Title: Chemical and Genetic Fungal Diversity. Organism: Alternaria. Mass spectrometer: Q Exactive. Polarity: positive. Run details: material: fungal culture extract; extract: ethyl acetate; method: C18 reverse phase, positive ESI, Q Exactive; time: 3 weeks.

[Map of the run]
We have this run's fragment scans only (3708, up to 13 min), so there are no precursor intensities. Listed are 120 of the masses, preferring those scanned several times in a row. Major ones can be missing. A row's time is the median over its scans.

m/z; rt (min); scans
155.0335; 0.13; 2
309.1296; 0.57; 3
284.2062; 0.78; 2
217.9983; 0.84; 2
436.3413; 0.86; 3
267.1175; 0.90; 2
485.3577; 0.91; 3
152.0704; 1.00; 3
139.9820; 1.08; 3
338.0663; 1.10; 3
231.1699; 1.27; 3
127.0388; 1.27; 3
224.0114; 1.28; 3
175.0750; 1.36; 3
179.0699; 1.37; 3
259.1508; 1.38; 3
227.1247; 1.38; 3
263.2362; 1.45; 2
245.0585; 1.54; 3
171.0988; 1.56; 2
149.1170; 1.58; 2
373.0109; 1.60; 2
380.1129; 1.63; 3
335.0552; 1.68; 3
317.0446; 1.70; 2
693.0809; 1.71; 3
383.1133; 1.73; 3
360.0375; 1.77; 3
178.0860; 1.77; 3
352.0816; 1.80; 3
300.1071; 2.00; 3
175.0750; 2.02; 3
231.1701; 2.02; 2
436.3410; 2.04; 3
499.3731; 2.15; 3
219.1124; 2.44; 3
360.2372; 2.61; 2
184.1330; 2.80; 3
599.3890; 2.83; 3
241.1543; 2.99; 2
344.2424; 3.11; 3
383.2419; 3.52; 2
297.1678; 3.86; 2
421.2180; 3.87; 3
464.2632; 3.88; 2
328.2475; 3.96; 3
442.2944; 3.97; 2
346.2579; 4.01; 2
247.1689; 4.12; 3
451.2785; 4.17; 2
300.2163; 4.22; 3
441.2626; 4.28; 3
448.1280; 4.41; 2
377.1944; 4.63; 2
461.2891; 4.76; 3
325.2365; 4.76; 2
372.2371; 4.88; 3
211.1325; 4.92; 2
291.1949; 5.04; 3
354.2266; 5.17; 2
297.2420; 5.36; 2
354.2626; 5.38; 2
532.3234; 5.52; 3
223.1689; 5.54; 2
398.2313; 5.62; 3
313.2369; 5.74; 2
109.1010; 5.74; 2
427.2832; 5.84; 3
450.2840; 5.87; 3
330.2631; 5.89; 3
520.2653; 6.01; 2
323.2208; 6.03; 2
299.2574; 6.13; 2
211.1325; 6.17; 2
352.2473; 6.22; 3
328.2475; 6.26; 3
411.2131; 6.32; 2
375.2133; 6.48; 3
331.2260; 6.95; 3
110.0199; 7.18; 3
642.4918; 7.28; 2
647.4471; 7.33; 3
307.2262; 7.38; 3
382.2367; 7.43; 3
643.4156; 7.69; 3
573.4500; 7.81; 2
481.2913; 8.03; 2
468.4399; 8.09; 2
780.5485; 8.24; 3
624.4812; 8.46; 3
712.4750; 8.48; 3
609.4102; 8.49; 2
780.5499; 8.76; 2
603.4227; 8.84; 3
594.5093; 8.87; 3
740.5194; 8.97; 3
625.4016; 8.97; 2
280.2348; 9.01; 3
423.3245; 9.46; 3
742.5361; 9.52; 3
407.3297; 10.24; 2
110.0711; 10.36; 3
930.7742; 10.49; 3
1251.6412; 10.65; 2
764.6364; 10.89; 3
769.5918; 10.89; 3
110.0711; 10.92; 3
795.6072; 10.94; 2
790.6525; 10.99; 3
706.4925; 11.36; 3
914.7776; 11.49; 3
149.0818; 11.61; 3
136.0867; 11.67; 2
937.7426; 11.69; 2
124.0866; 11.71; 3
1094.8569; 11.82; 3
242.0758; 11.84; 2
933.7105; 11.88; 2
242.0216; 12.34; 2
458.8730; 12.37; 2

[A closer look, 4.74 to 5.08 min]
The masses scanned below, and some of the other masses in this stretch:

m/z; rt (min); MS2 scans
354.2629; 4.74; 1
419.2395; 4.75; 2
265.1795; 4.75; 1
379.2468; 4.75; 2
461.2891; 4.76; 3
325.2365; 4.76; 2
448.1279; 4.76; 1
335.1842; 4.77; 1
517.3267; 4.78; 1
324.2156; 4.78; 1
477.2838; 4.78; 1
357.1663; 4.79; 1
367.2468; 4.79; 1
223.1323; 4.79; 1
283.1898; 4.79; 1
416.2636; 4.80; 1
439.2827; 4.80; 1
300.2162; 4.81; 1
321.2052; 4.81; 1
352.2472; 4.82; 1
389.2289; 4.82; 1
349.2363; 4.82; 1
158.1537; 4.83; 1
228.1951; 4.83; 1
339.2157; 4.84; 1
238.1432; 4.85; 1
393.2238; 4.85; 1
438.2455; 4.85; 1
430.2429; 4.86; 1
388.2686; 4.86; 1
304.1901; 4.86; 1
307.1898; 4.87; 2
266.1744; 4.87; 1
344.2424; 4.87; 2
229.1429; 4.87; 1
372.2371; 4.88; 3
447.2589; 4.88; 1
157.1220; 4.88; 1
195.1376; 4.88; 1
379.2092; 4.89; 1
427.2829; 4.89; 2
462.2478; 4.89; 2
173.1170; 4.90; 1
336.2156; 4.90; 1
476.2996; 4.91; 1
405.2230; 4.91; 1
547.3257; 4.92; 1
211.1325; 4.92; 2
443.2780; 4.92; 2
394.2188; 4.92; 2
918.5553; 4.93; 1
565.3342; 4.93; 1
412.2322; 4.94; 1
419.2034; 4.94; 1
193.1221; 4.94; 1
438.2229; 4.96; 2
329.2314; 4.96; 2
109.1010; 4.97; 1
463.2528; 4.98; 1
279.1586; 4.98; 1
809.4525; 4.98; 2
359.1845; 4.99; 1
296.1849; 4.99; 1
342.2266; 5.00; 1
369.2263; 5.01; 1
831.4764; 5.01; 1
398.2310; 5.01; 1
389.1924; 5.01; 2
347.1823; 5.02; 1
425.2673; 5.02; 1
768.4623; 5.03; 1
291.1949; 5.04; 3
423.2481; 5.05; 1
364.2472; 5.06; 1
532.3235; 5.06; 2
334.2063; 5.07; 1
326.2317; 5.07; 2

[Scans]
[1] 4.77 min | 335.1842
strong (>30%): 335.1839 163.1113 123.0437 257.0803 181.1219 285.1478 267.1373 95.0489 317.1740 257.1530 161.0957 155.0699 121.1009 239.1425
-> Fragment formulas: 163.1113 C11H15O+, 123.0437 C7H7O2+. Likely formula C19H26O5 ([M+H]+, ion C19H27O5+).
Candidates for C19H26O5 [M+H]+, with the chance of each: Methyl nortricycloalternarate, COC(=O)CCC(C)C1=CCC2(C)OC3=C(CC12)C(=O)CCC3O 0.06; COC1CCC(=O)C2=C1OC1(C)CC=C(C(C)CCC(=O)O)C1C2 (in silico) 0.04; none of these 0.90

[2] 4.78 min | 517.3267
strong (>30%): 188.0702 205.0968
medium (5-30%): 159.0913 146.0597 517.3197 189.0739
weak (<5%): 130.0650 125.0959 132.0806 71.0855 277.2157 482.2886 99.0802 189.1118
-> Assigned ions: 205.0968 C11H13N2O2+, 188.0702 C11H10NO2+. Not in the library, but it fragments like 3-hydroxyheptadecanoyl tryptophan (CCCCCCCCCCCCCCC(O)CC(=O)NC(Cc1c[nH]c2ccccc12)C(=O)O) offset by +43.9898 = +CO2. Formula C29H44N2O6, [M+H]+. The link is tentative.

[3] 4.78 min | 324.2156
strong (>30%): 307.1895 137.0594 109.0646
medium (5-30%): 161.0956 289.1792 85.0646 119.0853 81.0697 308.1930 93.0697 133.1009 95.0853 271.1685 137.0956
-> Fragments: 307.1895 C18H27O4+, 161.0956 C11H13O+, 137.0594 C8H9O2+, 109.0646 C7H9O+. Likely formula C18H26O4 ([M+NH4]+, ion C18H30NO4+).

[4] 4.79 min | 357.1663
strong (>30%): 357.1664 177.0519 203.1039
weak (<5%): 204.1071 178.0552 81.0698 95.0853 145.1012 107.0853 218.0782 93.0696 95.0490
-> Appears at about the same time as scan 1, and the two masses fit one molecule, C19H26O5, as [M+H]+ there and [M+Na]+ here. So this ion is probably C19H26NaO5+.

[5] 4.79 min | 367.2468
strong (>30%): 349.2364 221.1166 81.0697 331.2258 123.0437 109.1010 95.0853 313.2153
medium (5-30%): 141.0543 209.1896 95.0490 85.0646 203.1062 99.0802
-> Assigned product ions: 349.2364 C21H33O4+, 331.2258 C21H31O3+, 221.1166 C13H17O3+, 123.0437 C7H7O2+, 109.1010 C8H13+, 81.0697 C6H9+. Composition C21H35O5+; not identified further. Class: Prenol lipids.

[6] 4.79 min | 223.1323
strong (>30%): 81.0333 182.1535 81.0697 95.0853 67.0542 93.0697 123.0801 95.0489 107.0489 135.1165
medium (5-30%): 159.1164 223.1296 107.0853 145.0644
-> Peaks explained: 81.0697 C6H9+, 81.0333 C5H5O+. Composition C13H19O3+; not identified further.

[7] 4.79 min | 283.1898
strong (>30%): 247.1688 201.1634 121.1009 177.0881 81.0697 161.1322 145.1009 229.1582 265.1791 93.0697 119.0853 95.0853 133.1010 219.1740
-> Peaks explained: 247.1688 C16H23O2+, 201.1634 C15H21+, 81.0697 C6H9+. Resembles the [M+H-H2O]+ spectrum of FA 18:2;O3 (m/z 311.2217); the precursor differs by -C2H4. That gives C16H27O4+. The link is tentative.

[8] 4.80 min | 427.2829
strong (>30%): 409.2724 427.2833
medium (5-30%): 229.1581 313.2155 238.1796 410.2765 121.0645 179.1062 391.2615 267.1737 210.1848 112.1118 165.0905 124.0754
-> Fragments: 409.2724 C27H37O3+, 313.2155 C21H29O2+, 229.1581 C16H21O+, 121.0645 C8H9O+. Composition C27H39O4+; not identified further.

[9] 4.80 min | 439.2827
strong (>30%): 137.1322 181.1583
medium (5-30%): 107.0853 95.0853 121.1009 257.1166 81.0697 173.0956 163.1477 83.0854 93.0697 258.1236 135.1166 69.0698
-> Peaks explained: 257.1166 C16H17O3+, 181.1583 C12H21O+, 137.1322 C10H17+, 107.0853 C8H11+, 95.0853 C7H11+, 81.0697 C6H9+. Composition C28H39O4+; not identified further.

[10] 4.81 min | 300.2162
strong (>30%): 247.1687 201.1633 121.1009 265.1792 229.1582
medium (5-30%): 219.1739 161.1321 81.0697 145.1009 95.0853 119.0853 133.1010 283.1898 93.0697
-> Assigned ions: 265.1792 C16H25O3+, 247.1687 C16H23O2+, 229.1582 C16H21O+, 201.1633 C15H21+. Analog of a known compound (NC(CCCCCC(=O)O)CCCCC(=O)O); mass difference +54.0470, +C4H6. Formula C16H29NO4, [M+H]+. The scaffold is a hypothesis.

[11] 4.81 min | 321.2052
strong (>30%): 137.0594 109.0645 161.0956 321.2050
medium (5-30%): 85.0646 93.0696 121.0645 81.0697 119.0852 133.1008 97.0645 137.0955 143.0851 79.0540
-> Peaks explained: 161.0956 C11H13O+, 137.0594 C8H9O2+, 109.0645 C7H9O+, 85.0646 C5H9O+. Composition C19H29O4+; not identified further.

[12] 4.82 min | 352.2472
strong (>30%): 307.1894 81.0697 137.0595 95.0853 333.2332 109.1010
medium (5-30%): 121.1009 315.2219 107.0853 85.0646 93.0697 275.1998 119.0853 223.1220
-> Assigned ions: 307.1894 C18H27O4+, 81.0697 C6H9+. Likely formula C20H30O4 ([M+NH4]+, ion C20H34NO4+). Class: Prenol lipids.

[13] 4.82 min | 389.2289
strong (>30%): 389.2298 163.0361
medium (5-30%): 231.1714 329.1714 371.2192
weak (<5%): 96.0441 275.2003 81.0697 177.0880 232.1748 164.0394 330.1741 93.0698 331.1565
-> Assigned ions: 231.1714 C14H24NaO+, 163.0361 C7H8NaO3+. Likely formula C21H34O5 ([M+Na]+, ion C21H34NaO5+).

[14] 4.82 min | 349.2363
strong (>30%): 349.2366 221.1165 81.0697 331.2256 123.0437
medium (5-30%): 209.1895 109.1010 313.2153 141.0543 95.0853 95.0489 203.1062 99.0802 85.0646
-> Composition C21H33O4+; not identified further. Class: Prenol lipids.

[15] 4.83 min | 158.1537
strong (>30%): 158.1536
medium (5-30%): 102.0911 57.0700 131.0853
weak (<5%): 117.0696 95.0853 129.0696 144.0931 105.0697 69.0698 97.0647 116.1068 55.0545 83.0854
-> Assigned ions: 102.0911 C5H12NO+, 95.0853 C7H11+, 69.0698 C5H9+, 57.0700 C4H9+. Likely formula C9H19NO ([M+H]+, ion C9H20NO+).

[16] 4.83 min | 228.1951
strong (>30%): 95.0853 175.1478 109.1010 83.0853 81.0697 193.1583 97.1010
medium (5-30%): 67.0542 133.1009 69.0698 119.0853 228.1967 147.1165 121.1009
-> Assigned product ions: 175.1478 C13H19+, 109.1010 C8H13+, 95.0853 C7H11+, 83.0853 C6H11+. Composition C13H26NO2+; not identified further. Class: Fatty Acyls.

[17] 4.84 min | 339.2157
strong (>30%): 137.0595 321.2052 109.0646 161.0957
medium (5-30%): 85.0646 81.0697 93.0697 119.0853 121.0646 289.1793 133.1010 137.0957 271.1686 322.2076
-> Fragments: 321.2052 C19H29O4+, 137.0595 C8H9O2+, 109.0646 C7H9O+. Composition C19H31O5+; not identified further.

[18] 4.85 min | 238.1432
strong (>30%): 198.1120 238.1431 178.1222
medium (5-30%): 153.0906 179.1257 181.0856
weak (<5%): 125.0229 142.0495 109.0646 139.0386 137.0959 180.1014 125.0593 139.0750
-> Assigned product ions: 198.1120 C10H16NO3+, 178.1222 C11H16NO+, 153.0906 C9H13O2+. Composition C13H20NO3+; not identified further.

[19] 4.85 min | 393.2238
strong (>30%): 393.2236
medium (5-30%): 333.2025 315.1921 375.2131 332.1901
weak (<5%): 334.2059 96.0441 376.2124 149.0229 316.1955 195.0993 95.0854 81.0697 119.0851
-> Fragments: 375.2131 C20H32NaO5+, 333.2025 C18H30NaO4+, 315.1921 C18H28NaO3+, 149.0229 C8H5O3+. Likely formula C20H34O6 ([M+Na]+, ion C20H34NaO6+).

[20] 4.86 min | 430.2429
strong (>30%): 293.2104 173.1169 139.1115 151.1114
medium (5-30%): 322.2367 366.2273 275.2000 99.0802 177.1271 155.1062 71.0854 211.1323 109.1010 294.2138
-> Best ion formula, uncertain: C21H36NO8+. Another ion of the same compound would help confirm this.

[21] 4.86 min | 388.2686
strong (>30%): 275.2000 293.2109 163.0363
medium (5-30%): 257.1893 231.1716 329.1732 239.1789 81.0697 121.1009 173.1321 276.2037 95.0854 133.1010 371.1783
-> Comes out with scan 19, and together they fit one molecule, C20H34O6, as [M+Na]+ there and [M+NH4]+ here. That would make the ion C20H38NO6+.

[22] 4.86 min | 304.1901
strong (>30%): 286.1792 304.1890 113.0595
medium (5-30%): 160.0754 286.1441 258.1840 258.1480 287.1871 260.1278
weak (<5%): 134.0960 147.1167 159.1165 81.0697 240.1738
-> Assigned product ions: 286.1792 C18H24NO2+, 260.1278 C15H18NO3+, 258.1840 C17H24NO+, 258.1480 C16H20NO2+, 160.0754 C10H10NO+, 113.0595 C6H9O2+. Composition C18H26NO3+; not identified further.

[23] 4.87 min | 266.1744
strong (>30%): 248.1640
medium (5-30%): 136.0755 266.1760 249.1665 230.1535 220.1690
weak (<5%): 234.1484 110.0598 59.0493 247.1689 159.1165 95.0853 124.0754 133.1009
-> Composition C15H24NO3+; not identified further.

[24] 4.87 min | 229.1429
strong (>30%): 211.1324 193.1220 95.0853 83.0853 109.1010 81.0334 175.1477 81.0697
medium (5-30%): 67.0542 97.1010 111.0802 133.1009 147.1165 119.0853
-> Peaks explained: 211.1324 C12H19O3+, 193.1220 C12H17O2+. Likely formula C12H20O4 ([M+H]+, ion C12H21O4+).
Candidates for C12H20O4 [M+H]+, with the chance of each: 9,12-Dioxo-dodecanoic acid, O=CCCC(=O)CCCCCCCC(=O)O 0.18; 7-(3-hydroxy-6-oxabicyclo[3.1.0]hexan-2-yl)heptanoic acid, O=C(O)CCCCCCC1C(O)CC2OC21 0.04; none of these 0.78

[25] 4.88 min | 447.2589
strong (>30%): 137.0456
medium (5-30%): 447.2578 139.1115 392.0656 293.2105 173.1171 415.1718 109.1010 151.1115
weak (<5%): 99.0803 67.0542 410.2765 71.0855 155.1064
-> Best ion formula, uncertain: C23H35N4O5+. Another ion of the same compound would help confirm this.

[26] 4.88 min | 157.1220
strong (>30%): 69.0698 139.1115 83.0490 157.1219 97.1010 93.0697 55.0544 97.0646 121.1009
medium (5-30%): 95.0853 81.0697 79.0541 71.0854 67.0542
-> Assigned ions: 139.1115 C9H15O+, 97.1010 C7H13+, 93.0697 C7H9+, 83.0490 C5H7O+, 69.0698 C5H9+, 55.0544 C4H7+. Composition C9H17O2+; not identified further. Class: Lactones.

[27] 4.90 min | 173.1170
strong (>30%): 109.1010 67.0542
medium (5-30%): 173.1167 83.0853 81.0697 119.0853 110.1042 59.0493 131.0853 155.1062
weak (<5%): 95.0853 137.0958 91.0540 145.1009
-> Assigned ions: 109.1010 C8H13+, 83.0853 C6H11+, 81.0697 C6H9+, 67.0542 C5H7+. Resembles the [M+H]+ spectrum of FA 9:2 (m/z 155.1067); the precursor differs by +H2O. That gives C9H17O3+. Suggests water added: a hydrated form, or a less dehydrated ion of the same compound. The scaffold is a hypothesis.

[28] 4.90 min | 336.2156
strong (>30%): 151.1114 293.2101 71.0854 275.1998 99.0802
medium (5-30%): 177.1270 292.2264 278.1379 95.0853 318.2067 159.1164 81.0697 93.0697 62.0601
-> Peaks explained: 293.2101 C18H29O3+, 275.1998 C18H27O2+, 177.1270 C12H17O+, 151.1114 C10H15O+, 99.0802 C6H11O+, 71.0854 C5H11+. Best formula C19H29NO4 as [M+H]+; not identified further.

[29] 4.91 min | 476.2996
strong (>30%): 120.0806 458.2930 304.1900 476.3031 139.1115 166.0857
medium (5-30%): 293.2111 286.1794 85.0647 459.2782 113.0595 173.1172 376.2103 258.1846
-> Likely formula C27H41NO6 ([M+H]+, ion C27H42NO6+).

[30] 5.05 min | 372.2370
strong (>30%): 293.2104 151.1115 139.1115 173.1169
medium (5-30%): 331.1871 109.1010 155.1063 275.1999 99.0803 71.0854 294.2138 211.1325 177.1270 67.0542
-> Best ion formula, uncertain: C19H34NO6+. Another ion of the same compound would help confirm this.

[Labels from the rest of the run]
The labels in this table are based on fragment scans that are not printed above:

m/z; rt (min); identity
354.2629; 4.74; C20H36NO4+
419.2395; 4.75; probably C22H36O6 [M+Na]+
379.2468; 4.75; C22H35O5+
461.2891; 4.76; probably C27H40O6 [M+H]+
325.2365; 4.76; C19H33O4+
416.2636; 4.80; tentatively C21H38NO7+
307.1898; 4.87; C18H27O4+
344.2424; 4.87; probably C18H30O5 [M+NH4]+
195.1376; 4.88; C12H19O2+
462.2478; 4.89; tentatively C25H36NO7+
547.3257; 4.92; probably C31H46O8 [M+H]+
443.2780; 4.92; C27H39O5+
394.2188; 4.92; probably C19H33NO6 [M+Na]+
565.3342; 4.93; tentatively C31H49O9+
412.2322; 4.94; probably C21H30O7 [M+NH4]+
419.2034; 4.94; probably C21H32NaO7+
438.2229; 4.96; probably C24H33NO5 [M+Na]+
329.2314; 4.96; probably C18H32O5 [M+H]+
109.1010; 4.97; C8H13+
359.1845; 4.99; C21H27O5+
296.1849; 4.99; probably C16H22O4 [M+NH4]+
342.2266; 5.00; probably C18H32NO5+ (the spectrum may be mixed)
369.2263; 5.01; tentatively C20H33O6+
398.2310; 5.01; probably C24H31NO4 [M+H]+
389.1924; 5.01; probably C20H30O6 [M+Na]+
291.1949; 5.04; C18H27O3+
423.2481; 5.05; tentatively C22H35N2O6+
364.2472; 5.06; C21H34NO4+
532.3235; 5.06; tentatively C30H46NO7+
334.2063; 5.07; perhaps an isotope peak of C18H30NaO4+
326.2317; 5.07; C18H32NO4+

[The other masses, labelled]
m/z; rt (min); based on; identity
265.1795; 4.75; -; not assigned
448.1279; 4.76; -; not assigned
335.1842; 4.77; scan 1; probably C19H26O5 [M+H]+
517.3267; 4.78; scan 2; probably C29H44N2O6 [M+H]+
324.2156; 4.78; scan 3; probably C18H26O4 [M+NH4]+
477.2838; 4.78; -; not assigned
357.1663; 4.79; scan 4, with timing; probably [M+Na]+ of the molecule that gives 335.1842 (C19H26O5)
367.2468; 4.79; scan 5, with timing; probably [M+H]+ of the molecule that gives 389.2289 (C21H34O5)
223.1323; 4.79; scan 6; C13H19O3+
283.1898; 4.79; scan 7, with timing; probably [M+H-NH3]+ of the molecule that gives 300.2162 (C16H29NO4)
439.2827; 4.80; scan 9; C28H39O4+
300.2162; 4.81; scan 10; probably C16H29NO4 [M+H]+
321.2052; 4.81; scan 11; C19H29O4+
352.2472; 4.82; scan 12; probably C20H30O4 [M+NH4]+
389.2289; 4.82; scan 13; probably C21H34O5 [M+Na]+
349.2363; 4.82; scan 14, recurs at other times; C21H33O4+ (perhaps background, or a peak's tail)
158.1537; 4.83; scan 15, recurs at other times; probably C9H19NO [M+H]+ (perhaps background, or a peak's tail)
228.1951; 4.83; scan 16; C13H26NO2+
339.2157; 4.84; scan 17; C19H31O5+
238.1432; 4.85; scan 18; C13H20NO3+
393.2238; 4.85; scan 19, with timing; probably [M+Na]+ of the molecule that gives 388.2686 (C20H34O6)
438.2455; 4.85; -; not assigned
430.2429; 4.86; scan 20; tentatively C21H36NO8+
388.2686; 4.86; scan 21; probably C20H34O6 [M+NH4]+
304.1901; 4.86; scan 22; C18H26NO3+
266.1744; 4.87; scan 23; C15H24NO3+
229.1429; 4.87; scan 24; probably C12H20O4 [M+H]+
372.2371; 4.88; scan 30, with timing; probably [M+H]+ of the molecule that gives 394.2188 (C19H33NO6)
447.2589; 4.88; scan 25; tentatively C23H35N4O5+
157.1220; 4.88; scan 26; C9H17O2+
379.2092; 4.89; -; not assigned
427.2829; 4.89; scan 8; C27H39O4+
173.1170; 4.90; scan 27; C9H17O3+
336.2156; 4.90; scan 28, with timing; probably [M+H-2H2O]+ of the molecule that gives 394.2188 (C19H33NO6)
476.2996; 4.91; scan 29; probably C27H41NO6 [M+H]+
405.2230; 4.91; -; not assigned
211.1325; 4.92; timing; probably [M+H-H2O]+ of the molecule that gives 229.1429 (C12H20O4)
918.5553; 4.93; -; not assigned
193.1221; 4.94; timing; probably [M+H-2H2O]+ of the molecule that gives 229.1429 (C12H20O4)
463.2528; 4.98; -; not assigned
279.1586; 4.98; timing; probably [M+H]+ of the molecule that gives 296.1849 (C16H22O4)
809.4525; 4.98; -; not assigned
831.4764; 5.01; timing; probably [2M+H]+ of the molecule that gives 438.2229 (C24H33NO5)
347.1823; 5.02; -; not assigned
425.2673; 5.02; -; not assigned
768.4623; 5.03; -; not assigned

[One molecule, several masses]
- At 4.77 min, 2 masses probably come from one molecule, C19H26O5: 335.1842 [M+H]+ and 357.1663 [M+Na]+.
- At 4.81 min, 2 masses probably come from one molecule, C16H29NO4: 300.2162 [M+H]+ and 283.1898 [M+H-NH3]+.
- At 4.82 min, 2 masses probably come from one molecule, C21H34O5: 389.2289 [M+Na]+ and 367.2468 [M+H]+.
- At 4.86 min, 2 masses probably come from one molecule, C20H34O6: 388.2686 [M+NH4]+ and 393.2238 [M+Na]+.
- At 4.87 min, 3 masses probably come from one molecule, C12H20O4: 229.1429 [M+H]+, 211.1325 [M+H-H2O]+ and 193.1221 [M+H-2H2O]+.
- At 4.92 min, 3 masses probably come from one molecule, C19H33NO6: 394.2188 [M+Na]+, 372.2371 [M+H]+ and 336.2156 [M+H-2H2O]+.
- At 4.96 min, 2 masses probably come from one molecule, C24H33NO5: 438.2229 [M+Na]+ and 831.4764 [2M+H]+.
- At 4.99 min, 2 masses probably come from one molecule, C16H22O4: 296.1849 [M+NH4]+ and 279.1586 [M+H]+.